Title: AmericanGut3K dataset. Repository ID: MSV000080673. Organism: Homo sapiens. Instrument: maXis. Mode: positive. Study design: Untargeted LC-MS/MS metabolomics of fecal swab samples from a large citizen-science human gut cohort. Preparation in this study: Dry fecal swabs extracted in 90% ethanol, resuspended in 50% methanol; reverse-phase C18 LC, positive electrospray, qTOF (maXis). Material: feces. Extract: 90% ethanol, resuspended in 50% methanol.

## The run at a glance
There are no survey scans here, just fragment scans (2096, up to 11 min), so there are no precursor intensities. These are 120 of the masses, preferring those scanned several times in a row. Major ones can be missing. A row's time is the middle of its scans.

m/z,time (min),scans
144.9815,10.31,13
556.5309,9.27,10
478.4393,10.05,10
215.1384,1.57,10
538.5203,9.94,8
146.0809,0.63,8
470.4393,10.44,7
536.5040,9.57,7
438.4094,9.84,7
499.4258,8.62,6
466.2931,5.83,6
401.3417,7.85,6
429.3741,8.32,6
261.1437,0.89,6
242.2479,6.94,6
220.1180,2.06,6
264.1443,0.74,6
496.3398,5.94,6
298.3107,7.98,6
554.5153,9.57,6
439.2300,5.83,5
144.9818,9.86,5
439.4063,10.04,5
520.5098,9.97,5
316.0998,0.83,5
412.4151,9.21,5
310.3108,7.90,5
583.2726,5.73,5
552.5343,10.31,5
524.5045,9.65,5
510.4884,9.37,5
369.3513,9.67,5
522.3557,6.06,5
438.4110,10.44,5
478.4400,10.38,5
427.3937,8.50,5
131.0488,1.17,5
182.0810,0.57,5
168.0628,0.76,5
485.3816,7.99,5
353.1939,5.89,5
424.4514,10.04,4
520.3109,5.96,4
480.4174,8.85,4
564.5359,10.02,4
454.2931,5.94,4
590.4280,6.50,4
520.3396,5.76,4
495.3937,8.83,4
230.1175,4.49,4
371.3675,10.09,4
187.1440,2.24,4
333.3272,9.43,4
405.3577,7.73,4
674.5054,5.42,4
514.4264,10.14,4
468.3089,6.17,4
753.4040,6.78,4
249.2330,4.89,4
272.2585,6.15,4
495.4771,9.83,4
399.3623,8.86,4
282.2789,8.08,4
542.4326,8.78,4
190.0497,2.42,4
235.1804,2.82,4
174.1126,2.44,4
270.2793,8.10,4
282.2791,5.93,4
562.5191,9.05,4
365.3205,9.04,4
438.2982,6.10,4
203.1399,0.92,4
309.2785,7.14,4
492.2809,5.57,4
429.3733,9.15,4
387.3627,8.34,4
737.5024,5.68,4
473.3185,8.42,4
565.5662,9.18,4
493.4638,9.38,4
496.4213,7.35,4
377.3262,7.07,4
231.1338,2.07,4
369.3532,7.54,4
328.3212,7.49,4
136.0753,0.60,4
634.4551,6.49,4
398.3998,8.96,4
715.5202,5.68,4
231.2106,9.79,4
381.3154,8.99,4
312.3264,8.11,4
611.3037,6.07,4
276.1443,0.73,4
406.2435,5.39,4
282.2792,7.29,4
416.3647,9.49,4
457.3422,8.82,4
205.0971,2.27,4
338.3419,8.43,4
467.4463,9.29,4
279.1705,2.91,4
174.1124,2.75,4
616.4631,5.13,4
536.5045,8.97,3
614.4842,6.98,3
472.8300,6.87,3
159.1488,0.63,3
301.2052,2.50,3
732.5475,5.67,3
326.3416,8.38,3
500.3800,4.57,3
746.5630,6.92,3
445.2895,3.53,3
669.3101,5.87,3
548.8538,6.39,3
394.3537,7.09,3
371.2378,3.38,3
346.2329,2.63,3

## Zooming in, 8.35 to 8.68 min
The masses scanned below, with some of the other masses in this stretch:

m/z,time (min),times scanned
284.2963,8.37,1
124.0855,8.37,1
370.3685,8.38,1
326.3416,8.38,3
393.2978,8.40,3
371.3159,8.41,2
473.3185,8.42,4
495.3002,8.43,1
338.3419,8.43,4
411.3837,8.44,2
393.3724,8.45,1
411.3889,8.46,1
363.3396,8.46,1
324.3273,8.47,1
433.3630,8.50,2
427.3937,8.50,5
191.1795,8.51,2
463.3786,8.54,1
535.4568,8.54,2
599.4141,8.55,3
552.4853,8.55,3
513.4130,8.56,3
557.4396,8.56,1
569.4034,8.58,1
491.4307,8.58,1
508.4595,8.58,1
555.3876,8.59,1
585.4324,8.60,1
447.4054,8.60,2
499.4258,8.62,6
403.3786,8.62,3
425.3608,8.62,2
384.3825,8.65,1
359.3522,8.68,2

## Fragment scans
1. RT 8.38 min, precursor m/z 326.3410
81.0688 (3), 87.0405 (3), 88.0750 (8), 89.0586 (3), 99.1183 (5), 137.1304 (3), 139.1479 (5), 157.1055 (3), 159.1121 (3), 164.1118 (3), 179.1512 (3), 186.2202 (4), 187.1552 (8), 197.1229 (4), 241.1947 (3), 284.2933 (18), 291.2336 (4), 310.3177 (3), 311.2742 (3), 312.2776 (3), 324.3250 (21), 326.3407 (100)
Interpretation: The ion is C21H44NO+. This scan alone may not settle the call.

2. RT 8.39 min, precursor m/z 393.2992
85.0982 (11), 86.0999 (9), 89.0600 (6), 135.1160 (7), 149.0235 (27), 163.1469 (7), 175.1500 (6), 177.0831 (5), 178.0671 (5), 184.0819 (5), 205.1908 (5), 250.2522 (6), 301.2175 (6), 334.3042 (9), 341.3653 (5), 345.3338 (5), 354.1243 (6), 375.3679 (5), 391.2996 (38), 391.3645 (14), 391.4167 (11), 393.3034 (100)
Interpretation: Low-mass fragments fit 135.1160 C10H15+.

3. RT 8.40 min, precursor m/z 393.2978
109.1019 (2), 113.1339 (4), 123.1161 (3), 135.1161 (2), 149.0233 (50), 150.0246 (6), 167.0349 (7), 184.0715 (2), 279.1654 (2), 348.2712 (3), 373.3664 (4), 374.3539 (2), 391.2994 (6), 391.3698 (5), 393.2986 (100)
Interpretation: The ion is C22H42NaO4+. This scan alone may not settle the call.

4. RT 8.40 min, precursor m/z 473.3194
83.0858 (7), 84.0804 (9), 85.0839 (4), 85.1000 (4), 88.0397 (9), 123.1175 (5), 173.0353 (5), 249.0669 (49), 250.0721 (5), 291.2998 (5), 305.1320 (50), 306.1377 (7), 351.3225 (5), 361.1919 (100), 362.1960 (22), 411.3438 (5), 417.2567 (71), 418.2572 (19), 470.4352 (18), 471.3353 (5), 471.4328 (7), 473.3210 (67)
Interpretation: Neutral losses: C4H8 to 417.2567. Low-mass fragments fit 84.0804 C5H10N+, 83.0858 C6H11+.

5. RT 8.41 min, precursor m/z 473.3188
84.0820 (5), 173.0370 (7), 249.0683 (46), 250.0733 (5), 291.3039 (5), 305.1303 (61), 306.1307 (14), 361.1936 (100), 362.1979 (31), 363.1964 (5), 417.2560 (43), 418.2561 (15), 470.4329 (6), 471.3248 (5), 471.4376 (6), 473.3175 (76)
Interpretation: C29H46O3P+; most likely C29H45O3P as [M+H]+. No structure assigned.

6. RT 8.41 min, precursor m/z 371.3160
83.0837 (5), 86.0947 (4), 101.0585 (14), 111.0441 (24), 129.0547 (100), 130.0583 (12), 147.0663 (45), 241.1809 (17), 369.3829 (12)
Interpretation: The ion is C22H43O4+. This scan alone may not settle the call. (p = 0.97).
Peaks:
  129.0547 C6H9O3+
  111.0441 C6H7O2+
  101.0585 C5H9O2+

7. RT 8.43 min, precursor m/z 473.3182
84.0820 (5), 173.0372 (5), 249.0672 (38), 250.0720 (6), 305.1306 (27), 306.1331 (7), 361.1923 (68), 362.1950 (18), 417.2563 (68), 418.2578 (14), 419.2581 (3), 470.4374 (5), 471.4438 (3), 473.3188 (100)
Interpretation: C29H46O3P+; most likely C29H45O3P as [M+H]+. No structure assigned.

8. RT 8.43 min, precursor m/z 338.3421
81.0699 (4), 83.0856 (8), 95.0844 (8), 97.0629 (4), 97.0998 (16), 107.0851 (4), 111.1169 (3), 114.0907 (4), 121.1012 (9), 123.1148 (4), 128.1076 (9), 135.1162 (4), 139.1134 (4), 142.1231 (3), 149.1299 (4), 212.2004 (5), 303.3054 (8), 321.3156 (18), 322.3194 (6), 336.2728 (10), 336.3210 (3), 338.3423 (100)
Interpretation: The ion is C22H44NO+.

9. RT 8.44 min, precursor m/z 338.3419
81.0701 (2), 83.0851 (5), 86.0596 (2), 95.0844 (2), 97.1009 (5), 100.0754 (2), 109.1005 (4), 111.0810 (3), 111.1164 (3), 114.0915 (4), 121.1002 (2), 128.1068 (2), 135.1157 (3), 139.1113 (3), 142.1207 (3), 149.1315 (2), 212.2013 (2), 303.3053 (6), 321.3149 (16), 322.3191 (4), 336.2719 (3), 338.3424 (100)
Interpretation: C22H44NO+; most likely C22H43NO as [M+H]+. No structure assigned. (p = 0.97).
Peaks:
  338.3424 precursor
  321.3149 C22H41O+ (NH3 lost)
  212.2013 C13H26NO+ (C9H18 lost)
  149.1315 C11H17+
  139.1113 C9H15O+ (C13H29N lost)
  135.1157 C10H15+
  128.1068 C7H14NO+
  121.1002 C9H13+
  114.0915 C6H12NO+
  111.1164 C8H15+
  111.0810 C7H11O+
  109.1005 C8H13+
  100.0754 C5H10NO+
  97.1009 C7H13+
  95.0844 C7H11+
  86.0596 C4H8NO+
  83.0851 C6H11+
  81.0701 C6H9+

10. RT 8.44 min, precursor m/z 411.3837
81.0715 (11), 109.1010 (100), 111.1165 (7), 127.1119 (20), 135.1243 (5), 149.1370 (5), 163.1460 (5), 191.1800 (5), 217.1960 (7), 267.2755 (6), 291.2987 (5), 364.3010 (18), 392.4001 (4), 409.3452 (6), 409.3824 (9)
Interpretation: C26H51O3+; most likely C26H50O3 as [M+H]+. No structure assigned. (p = 0.76).
Structure candidates for C26H50O3 [M+H]+, most likely first:
  4-(oxolan-2-yl)butan-2-yl octadecanoate, CCCCCCCCCCCCCCCCCC(=O)OC(C)CCC1CCCO1 (0.08)
  6-(oxiran-2-yl)hexyl octadecanoate, CCCCCCCCCCCCCCCCCC(=O)OCCCCCCC1CO1 (0.03)
  other (0.89)
Peaks:
  127.1119 C8H15O+
  111.1165 C8H15+
  109.1010 C8H13+

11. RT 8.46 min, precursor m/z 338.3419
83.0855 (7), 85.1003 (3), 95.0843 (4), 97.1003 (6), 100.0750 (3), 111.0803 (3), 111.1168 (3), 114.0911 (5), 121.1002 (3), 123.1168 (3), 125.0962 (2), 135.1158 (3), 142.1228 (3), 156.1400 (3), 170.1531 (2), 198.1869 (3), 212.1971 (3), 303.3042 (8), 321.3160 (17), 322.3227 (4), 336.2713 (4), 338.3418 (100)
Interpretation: The ion is C22H44NO+. (p = 1.00).
Peaks:
  338.3418 precursor
  303.3042 C22H39+ (H2O + NH3 lost)
  170.1531 C10H20NO+ (C12H24 lost)
  142.1228 C8H16NO+ (C14H28 lost)
  135.1158 C10H15+
  125.0962 C8H13O+
  123.1168 C9H15+
  121.1002 C9H13+
  114.0911 C6H12NO+
  111.1168 C8H15+
  111.0803 C7H11O+
  100.0750 C5H10NO+
  97.1003 C7H13+
  95.0843 C7H11+
  85.1003 C6H13+
  83.0855 C6H11+

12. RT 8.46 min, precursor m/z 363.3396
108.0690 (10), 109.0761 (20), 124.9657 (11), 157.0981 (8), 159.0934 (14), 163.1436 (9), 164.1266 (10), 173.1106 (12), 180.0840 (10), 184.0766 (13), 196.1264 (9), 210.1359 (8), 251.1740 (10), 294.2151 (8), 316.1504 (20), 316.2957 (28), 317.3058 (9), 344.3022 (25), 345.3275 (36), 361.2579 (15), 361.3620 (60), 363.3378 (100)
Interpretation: Neutral losses: H2O to 345.3275. Low-mass fragments fit 163.1436 C7H19N2O2+, 109.0761 C6H9N2+.

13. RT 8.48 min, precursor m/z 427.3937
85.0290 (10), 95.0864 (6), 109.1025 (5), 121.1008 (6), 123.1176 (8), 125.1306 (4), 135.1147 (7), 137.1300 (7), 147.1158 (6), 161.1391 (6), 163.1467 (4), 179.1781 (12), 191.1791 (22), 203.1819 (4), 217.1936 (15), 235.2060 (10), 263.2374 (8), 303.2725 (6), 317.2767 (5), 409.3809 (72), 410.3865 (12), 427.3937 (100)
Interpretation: The ion is C30H51O+. (p = 1.00). Class: Prenol lipids.
Structure candidates for C30H50O [M+H]+, most likely first:
  obtusifoliol, C=C(CCC(C)C1CCC2(C)C3=C(CCC12C)C1(C)CCC(O)C(C)C1CC3)C(C)C (0.21)
  CC(=CCCC(C)C1CCC2(C)C3=C(CCC12C)C1(C)CCCC(C)(C)C1CC3)CO (0.06)
  lanosterol, CC(C)=CCCC(C)C1CCC2(C)C3=C(CCC12C)C1(C)CCC(O)C(C)(C)C1CC3 (0.05)
  Butyrospermol, CC(C)=CCCC(C)C1CCC2(C)C3=CCC4C(C)(C)C(O)CCC4(C)C3CCC12C (0.05)
  Parkeol, CC(C)=CCCC(C)C1CCC2(C)C3CCC4C(C)(CCC(O)C4(C)C)C3=CCC12C (0.03)
  other (0.60)
Peaks:
  427.3937 precursor
  409.3809 C30H49+ (H2O lost)
  235.2060 C16H27O+ (C14H24 lost)
  217.1936 C16H25+
  191.1791 C14H23+
  179.1781 C13H23+
  147.1158 C11H15+
  121.1008 C9H13+

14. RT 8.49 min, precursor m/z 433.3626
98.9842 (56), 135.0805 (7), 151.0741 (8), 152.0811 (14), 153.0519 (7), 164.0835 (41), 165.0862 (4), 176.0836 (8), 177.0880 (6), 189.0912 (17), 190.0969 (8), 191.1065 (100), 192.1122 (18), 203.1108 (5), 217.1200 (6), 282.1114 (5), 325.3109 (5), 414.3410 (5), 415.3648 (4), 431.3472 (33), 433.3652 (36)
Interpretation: Low-mass fragments fit 152.0811 C7H10N3O+, 135.0805 C9H11O+.

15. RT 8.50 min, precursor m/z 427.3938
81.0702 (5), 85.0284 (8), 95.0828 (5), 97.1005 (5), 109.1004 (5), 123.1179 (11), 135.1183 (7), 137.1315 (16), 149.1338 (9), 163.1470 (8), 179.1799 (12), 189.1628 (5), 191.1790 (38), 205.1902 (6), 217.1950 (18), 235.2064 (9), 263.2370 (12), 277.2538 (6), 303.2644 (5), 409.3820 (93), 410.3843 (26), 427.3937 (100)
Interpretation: C30H51O+; most likely C30H50O as [M+H]+. No structure assigned. (p = 0.93).
Peaks:
  427.3937 precursor
  409.3820 C30H49+ (H2O lost)
  263.2370 C18H31O+ (C12H20 lost)
  217.1950 C16H25+
  191.1790 C14H23+
  189.1628 C14H21+
  179.1799 C13H23+
  163.1470 C12H19+
  137.1315 C10H17+
  109.1004 C8H13+
  97.1005 C7H13+
  81.0702 C6H9+

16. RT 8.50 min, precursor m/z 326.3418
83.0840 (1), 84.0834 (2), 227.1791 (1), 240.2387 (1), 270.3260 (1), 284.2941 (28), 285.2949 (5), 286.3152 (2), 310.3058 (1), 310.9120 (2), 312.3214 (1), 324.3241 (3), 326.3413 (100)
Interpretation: C21H44NO+; most likely C21H43NO as [M+H]+. No structure assigned. (p = 0.76).
Peaks:
  326.3413 precursor
  284.2941 C18H38NO+ (C3H6 lost)

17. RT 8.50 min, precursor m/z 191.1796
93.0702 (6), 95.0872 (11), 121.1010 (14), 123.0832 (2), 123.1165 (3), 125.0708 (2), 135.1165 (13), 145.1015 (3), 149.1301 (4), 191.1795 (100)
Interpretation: The ion is C14H23+. (p = 0.92).
Peaks:
  191.1795 precursor
  135.1165 C10H15+ (C4H8 lost)
  123.1165 C9H15+ (C5H8 lost)
  121.1010 C9H13+ (C5H10 lost)
  93.0702 C7H9+ (C7H14 lost)

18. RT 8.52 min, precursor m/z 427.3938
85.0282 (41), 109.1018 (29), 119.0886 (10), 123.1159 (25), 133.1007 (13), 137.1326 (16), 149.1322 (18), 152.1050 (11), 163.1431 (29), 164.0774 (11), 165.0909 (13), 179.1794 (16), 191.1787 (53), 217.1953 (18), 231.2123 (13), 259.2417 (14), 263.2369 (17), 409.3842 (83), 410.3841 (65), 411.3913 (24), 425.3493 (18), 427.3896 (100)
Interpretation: Low-mass fragments fit 165.0909 C10H13O2+, 149.1322 C11H17+, 133.1007 C10H13+, 85.0282 C4H5O2+.

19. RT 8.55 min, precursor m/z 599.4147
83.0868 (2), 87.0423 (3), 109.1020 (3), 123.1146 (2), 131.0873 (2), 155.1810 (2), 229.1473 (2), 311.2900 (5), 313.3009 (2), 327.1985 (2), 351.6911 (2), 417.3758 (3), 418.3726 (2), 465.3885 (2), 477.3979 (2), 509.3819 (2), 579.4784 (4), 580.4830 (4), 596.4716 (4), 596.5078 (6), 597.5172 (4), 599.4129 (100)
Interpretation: Tentative composition C33H59O9+. This scan alone may not settle the call.

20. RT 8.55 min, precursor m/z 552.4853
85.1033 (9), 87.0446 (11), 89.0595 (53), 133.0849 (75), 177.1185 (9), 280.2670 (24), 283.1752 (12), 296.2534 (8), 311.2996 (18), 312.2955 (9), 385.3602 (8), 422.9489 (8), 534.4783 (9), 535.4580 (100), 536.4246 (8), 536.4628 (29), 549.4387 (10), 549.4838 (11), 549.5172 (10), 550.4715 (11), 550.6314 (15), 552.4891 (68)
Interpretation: Neutral losses: NH3 to 535.4580. Low-mass fragments fit 89.0595 C4H9O2+.

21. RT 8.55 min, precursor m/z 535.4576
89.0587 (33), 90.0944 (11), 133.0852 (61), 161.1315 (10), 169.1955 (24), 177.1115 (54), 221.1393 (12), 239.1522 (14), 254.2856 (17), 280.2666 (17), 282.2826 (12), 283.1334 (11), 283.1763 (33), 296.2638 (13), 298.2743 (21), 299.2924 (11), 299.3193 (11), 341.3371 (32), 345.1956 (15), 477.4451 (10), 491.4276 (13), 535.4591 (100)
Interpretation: Low-mass fragments fit 133.0852 C6H13O3+.

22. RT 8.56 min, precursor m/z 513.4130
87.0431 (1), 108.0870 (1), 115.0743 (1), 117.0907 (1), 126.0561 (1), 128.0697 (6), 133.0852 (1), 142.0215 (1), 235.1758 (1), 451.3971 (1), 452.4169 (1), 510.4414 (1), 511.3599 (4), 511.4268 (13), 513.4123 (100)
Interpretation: Tentative composition C28H58NaO6+. This ion alone may not settle the call.

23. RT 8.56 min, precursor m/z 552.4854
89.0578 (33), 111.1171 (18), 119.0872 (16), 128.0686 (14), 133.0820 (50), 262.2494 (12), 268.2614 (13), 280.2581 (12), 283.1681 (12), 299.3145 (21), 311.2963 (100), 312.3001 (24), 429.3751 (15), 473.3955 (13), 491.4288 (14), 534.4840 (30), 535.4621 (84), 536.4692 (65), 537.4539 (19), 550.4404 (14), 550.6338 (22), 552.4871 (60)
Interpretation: Not annotated.

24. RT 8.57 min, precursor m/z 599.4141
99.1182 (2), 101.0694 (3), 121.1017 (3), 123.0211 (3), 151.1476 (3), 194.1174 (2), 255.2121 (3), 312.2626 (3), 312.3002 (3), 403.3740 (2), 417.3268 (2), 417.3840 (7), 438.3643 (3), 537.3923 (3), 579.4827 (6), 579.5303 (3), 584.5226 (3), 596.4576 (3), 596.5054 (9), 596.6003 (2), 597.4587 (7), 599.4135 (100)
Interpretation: Tentative composition C33H59O9+. This scan alone may not settle the call.

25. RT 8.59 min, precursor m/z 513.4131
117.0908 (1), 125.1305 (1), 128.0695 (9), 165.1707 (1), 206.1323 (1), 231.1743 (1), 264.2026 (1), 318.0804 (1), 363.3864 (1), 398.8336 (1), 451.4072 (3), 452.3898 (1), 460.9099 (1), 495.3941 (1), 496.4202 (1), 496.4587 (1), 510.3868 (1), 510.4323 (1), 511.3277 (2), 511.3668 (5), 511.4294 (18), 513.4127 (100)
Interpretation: Tentative composition C28H58NaO6+. This ion alone may not settle the call.

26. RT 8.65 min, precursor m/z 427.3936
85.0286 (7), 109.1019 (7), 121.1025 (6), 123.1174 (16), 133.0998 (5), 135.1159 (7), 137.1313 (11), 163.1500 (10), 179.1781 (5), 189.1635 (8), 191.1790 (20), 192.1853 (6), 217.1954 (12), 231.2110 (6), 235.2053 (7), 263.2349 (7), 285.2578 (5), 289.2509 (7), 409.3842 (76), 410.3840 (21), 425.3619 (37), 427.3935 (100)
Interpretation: The ion is C30H51O+. This scan alone may not settle the call.

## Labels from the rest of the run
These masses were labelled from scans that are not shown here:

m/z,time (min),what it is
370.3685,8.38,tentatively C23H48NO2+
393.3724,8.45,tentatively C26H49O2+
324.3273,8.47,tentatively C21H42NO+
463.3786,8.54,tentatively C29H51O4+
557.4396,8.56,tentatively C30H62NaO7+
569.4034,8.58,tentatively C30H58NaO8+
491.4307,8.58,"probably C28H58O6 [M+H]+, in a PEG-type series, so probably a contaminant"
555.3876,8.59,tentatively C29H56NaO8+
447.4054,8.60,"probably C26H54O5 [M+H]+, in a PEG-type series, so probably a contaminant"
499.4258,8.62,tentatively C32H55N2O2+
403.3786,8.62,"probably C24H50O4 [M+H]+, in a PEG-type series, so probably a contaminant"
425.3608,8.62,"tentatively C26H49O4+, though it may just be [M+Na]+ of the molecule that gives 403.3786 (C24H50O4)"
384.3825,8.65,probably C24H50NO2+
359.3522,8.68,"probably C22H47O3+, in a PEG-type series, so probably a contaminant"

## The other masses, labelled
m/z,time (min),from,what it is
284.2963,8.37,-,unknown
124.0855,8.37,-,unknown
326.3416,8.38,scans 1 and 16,probably C21H43NO [M+H]+
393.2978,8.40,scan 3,probably C22H42NaO4+
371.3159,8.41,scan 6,probably C22H43O4+
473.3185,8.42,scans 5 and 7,probably C29H45O3P [M+H]+
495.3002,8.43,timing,probably [M+Na]+ of the molecule that gives 473.3185 (C29H45O3P)
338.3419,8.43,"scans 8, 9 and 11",probably C22H43NO [M+H]+
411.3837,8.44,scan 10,probably C26H50O3 [M+H]+
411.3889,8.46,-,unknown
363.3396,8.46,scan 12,unknown
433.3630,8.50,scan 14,unknown
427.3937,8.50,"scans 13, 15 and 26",probably C30H50O [M+H]+
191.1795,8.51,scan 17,C14H23+
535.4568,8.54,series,"probably a PEG-type polymer or detergent, in a series with steps of C2H4O"
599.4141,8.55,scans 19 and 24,tentatively C33H59O9+
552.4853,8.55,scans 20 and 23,unknown
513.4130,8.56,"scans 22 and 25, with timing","probably [M+Na]+ of the molecule that gives 491.4307 (C28H58O6), in a PEG-type series, so probably a contaminant"
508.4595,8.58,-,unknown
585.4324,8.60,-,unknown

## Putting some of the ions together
- At 8.42 min, 2 masses probably come from one molecule, C29H45O3P: 473.3185 [M+H]+ and 495.3002 [M+Na]+.
- At 8.58 min, 2 masses probably come from one molecule, C28H58O6, in a PEG-type series, so probably a contaminant: 491.4307 [M+H]+ and 513.4130 [M+Na]+.